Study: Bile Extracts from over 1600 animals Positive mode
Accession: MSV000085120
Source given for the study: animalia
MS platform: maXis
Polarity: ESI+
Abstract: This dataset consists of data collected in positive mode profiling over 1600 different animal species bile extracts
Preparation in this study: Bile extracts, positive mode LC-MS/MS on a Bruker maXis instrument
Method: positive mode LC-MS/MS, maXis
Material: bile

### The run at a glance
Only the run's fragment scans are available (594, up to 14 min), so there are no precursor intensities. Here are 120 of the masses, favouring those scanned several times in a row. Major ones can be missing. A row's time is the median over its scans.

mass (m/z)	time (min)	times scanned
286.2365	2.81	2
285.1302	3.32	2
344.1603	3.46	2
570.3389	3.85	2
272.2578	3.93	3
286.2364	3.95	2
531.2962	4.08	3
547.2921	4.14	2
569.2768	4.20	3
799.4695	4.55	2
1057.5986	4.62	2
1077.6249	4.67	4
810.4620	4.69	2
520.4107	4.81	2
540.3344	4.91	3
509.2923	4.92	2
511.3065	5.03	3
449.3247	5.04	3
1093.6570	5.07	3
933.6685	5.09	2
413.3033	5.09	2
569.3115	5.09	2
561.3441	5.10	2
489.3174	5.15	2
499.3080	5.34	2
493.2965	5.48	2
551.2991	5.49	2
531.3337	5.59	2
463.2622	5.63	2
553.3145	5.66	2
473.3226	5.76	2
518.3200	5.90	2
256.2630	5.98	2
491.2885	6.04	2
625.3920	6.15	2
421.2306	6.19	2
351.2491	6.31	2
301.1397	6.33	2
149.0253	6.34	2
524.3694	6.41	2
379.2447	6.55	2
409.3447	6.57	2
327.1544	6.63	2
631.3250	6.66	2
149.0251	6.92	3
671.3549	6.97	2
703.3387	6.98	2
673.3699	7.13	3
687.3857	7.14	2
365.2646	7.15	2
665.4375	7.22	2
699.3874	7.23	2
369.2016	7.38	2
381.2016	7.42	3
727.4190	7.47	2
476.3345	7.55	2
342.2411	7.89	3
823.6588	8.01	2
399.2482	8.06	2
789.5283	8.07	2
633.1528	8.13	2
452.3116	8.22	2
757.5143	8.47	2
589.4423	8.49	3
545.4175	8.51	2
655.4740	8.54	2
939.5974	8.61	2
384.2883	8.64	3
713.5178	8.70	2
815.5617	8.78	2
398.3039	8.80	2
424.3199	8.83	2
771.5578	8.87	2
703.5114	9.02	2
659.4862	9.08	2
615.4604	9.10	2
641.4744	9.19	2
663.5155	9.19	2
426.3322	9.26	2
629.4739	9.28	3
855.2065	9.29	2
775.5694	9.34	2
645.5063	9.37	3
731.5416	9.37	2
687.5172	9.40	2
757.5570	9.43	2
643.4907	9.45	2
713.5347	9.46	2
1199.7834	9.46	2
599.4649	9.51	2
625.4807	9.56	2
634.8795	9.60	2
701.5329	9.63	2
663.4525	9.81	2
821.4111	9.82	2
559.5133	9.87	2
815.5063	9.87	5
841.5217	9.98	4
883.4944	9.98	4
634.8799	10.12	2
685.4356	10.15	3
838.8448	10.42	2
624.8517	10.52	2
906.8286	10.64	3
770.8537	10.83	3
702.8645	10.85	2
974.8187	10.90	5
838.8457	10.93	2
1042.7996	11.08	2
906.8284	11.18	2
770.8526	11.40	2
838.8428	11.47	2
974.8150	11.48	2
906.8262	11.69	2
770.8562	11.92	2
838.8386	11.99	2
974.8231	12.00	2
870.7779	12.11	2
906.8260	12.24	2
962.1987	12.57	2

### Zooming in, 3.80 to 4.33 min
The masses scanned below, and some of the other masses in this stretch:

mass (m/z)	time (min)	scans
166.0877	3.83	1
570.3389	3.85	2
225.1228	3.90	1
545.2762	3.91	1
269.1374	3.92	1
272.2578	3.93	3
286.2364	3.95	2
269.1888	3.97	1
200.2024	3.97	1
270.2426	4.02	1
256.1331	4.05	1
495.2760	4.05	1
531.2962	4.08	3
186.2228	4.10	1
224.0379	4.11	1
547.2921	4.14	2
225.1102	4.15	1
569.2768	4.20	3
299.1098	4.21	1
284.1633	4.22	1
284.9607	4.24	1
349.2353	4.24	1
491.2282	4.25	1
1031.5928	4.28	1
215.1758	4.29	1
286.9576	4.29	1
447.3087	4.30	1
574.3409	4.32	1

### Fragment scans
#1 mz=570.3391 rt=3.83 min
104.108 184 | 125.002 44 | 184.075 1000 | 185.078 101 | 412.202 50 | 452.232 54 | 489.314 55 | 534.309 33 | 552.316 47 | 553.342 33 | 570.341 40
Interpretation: A weak lead: LPC 18:1;O3, C26H52NO10P, [M+H]+. A better scan would help confirm this. Confidence 0.87.
Annotated peaks:
  104.108 = C5H14NO+
  489.314 = C22H50O9P+ loss of C4H3NO
  570.341 = C26H53NO10P+ (precursor)

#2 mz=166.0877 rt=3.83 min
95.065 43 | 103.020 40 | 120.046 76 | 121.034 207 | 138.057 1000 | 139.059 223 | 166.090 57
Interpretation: Neutral losses: C2H4 to 138.057. Tentative formulas, best first: C6H16NO2S+ 0.20.

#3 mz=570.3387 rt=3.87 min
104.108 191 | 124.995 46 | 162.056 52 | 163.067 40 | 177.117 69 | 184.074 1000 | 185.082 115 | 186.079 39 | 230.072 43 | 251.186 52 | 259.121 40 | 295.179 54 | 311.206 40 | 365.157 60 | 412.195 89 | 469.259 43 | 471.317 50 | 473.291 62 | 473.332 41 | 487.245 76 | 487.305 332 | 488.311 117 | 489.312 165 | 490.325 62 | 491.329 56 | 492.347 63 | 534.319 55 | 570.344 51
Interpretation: A weak lead: LPC 18:1;O3, C26H52NO10P, [M+H]+. A better scan would help confirm this. Confidence 0.88.
Annotated peaks:
  104.108 = C5H14NO+
  162.056 = C9H8NO2+
  185.082 = C9H13O4+
  251.186 = C12H27O5+
  311.206 = C14H31O7+
  365.157 = C12H30O10P+
  469.259 = C21H42O9P+
  473.291 = C21H46O9P+ loss of C5H7NO
  487.305 = C22H48O9P+ loss of C4H5NO
  490.325 = C25H49NO6P+ loss of CH4O4
  534.319 = C26H49NO8P+ loss of 2 H2O
  570.344 = C26H53NO10P+ (precursor)

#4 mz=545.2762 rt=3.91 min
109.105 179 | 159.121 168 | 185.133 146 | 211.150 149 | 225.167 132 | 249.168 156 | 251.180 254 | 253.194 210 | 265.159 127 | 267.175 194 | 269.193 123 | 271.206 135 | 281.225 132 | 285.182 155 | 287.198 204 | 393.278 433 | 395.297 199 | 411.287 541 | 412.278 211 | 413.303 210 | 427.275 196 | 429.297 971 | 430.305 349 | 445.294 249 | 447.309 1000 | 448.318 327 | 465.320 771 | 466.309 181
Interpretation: Best ion formula, uncertain: C27H45O9S+. Confidence 0.80. Class: Steroids and steroid derivatives.
Annotated peaks:
  159.121 = C9H19S+
  185.133 = C14H17+
  225.167 = C14H25S+
  253.194 = C19H25+
  269.193 = C16H29OS+
  281.225 = C21H29+
  285.182 = C19H25O2+
  287.198 = C19H27O2+
  393.278 = C24H41O2S+
  413.303 = C24H45O3S+
  447.309 = C27H43O5+ loss of H2O4S
  465.320 = C27H45O6+ loss of SO3

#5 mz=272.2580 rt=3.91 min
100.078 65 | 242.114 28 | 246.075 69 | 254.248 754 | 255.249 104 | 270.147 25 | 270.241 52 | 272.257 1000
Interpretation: Best ion formula, uncertain: C16H34NO2+. A better scan would help confirm this. Confidence 0.83.
Annotated peaks:
  254.248 = C16H32NO+ loss of H2O
  272.257 = C16H34NO2+ (precursor)

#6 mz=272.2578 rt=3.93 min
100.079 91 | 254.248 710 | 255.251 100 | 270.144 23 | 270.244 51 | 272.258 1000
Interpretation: C16H34NO2+; most likely C16H33NO2 as [M+H]+. No structure assigned. A better scan would help confirm this. Confidence 0.70.
Annotated peaks:
  254.248 = C16H32NO+ loss of H2O
  272.258 = C16H34NO2+ (precursor)

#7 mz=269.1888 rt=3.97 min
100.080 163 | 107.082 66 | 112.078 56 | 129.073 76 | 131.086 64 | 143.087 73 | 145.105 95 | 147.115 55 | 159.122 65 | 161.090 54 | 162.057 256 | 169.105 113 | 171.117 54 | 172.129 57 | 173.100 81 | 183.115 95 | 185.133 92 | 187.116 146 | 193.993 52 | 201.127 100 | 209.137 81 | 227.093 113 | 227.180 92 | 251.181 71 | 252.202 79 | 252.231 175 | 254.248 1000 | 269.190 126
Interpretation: Neutral losses: C5H8 to 201.127.

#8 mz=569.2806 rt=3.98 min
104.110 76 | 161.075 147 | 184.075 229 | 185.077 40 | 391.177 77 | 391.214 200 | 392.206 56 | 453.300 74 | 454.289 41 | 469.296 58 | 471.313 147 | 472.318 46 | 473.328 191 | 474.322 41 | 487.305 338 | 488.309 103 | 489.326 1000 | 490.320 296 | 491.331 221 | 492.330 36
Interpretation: Best ion formula, uncertain: C27H46NaO9S+. This ion alone may not settle the call. Much of the strong signal is not assigned to this ion.

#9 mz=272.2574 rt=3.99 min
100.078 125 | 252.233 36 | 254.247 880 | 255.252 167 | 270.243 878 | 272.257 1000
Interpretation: C16H34NO2+; most likely C16H33NO2 as [M+H]+. No structure assigned.

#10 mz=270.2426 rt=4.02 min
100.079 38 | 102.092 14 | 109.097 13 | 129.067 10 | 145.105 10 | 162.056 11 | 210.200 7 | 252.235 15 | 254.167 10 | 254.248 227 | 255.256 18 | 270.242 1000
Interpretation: Best ion formula, uncertain: C16H32NO2+.

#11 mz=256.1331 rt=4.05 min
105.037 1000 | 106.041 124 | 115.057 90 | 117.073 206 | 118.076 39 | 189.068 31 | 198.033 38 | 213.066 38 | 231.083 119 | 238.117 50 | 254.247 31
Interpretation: Composition C16H18NO2+; not identified further. A better scan would help confirm this. Much of the strong signal is not assigned to this ion.

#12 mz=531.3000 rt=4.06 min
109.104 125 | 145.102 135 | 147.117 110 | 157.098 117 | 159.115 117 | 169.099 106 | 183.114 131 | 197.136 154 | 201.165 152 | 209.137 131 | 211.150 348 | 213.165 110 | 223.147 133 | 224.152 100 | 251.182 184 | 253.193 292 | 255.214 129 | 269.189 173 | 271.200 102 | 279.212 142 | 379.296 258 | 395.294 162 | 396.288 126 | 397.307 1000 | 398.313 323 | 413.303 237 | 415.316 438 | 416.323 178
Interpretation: Best ion formula, uncertain: C27H47O8S+. A better scan would help confirm this. Much of the strong signal is not assigned to this ion.

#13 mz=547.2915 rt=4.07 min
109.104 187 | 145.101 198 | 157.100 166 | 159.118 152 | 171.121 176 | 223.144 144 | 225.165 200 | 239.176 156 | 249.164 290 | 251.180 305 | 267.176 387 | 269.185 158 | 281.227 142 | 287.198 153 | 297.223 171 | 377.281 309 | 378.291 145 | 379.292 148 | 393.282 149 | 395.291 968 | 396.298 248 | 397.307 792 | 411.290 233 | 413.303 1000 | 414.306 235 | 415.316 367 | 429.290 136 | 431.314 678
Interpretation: Composition C27H47O9S+; not identified further. Confidence 0.99. Class: Steroids and steroid derivatives.
Annotated peaks:
  145.101 = C11H13+
  157.100 = C12H13+
  159.118 = C12H15+
  171.121 = C10H19S+
  287.198 = C19H27O2+
  413.303 = C24H45O3S+
  431.314 = C24H47O4S+

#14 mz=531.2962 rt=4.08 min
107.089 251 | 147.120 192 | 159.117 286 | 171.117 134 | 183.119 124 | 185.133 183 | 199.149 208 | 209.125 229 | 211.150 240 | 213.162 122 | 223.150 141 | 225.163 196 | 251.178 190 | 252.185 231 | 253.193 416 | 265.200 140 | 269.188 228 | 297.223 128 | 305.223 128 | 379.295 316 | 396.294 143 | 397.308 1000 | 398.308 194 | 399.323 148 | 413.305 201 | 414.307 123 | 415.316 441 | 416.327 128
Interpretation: Composition C27H47O8S+; not identified further. Confidence 0.91. Class: Steroids and steroid derivatives.
Annotated peaks:
  147.120 = C8H19S+
  159.117 = C12H15+
  171.117 = C13H15+
  185.133 = C14H17+
  211.150 = C13H23S+
  213.162 = C16H21+
  225.163 = C17H21+
  251.178 = C19H23+
  253.193 = C19H25+
  269.188 = C19H25O+
  297.223 = C18H33OS+
  413.305 = C24H45O3S+

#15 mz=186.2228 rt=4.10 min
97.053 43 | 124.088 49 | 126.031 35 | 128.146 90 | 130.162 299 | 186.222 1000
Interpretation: Best ion formula, uncertain: C12H28N+. A better scan would help confirm this.

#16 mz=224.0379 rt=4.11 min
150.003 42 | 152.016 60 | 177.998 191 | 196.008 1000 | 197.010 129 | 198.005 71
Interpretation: Neutral losses: C2H4 to 196.008, C2H6O to 177.998. Tentative formulas, best first: C7H14NO3S2+ 0.12.

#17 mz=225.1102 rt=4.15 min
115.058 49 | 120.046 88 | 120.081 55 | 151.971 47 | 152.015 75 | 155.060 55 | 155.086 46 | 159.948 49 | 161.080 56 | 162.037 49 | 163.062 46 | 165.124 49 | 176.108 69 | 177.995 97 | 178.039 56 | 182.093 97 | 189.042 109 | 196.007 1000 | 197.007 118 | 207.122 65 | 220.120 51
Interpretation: Best ion formula, uncertain: C10H18NaO4+. This ion alone may not settle the call. Much of the strong signal is not assigned to this ion.

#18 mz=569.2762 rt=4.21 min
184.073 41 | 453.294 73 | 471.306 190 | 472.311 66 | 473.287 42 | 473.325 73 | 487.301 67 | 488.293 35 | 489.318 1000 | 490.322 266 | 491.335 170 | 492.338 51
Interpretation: C27H46NaO9S+; most likely C27H46O9S as [M+Na]+. No structure assigned. Confidence 0.94. Class: Steroids and steroid derivatives.
Annotated peaks:
  471.306 = C27H44NaO5+ loss of H2O4S
  473.325 = C27H46NaO5+ loss of O4S
  487.301 = C27H44NaO6+ loss of H2O3S
  489.318 = C27H46NaO6+ loss of SO3

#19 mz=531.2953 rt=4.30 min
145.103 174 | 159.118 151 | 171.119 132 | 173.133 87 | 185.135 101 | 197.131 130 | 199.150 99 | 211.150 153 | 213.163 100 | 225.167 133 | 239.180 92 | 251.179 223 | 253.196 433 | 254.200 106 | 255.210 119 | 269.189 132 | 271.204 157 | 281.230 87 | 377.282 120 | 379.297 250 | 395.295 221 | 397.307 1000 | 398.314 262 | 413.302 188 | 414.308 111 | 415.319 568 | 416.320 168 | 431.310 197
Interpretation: Best ion formula, uncertain: C27H47O8S+. A better scan would help confirm this. Confidence 0.88.
Annotated peaks:
  145.103 = C8H17S+
  159.118 = C12H15+
  171.119 = C10H19S+
  173.133 = C13H17+
  185.135 = C11H21S+
  197.131 = C15H17+
  211.150 = C13H23S+
  213.163 = C16H21+
  225.167 = C14H25S+
  239.180 = C18H23+
  251.179 = C19H23+
  255.210 = C19H27+
  269.189 = C19H25O+
  271.204 = C19H27O+
  281.230 = C18H33S+
  377.282 = C24H41OS+
  395.295 = C24H43O2S+
  415.319 = C24H47O3S+
  431.310 = C27H43O4+

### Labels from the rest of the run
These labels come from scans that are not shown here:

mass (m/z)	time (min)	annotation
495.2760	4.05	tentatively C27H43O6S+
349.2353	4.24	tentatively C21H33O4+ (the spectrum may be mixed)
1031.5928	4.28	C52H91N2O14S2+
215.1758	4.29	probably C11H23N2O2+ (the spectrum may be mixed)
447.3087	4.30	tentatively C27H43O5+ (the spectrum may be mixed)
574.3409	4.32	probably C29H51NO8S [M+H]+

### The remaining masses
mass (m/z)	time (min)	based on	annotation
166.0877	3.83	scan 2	not assigned
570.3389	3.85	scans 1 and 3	tentatively LPC 18:1;O3, C26H52NO10P [M+H]+
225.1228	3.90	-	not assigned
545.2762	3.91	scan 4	tentatively C27H45O9S+
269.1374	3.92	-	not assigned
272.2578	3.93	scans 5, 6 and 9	probably C16H33NO2 [M+H]+
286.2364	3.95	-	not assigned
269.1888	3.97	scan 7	not assigned
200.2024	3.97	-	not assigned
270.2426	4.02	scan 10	tentatively C16H32NO2+
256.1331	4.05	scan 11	probably C16H18NO2+ (the spectrum may be mixed)
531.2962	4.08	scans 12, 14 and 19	tentatively C27H47O8S+ (the spectrum may be mixed)
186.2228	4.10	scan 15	tentatively C12H28N+
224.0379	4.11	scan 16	not assigned
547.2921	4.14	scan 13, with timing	probably [M+H]+ of the molecule that gives 569.2768 (C27H46O9S)
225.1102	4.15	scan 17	tentatively C10H18NaO4+ (the spectrum may be mixed)
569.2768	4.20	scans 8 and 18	probably C27H46O9S [M+Na]+
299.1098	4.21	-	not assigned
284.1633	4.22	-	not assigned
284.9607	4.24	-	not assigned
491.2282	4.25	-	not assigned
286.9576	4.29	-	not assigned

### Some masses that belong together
- At 4.20 min, 2 masses probably come from one molecule, C27H46O9S: 569.2768 [M+Na]+ and 547.2921 [M+H]+.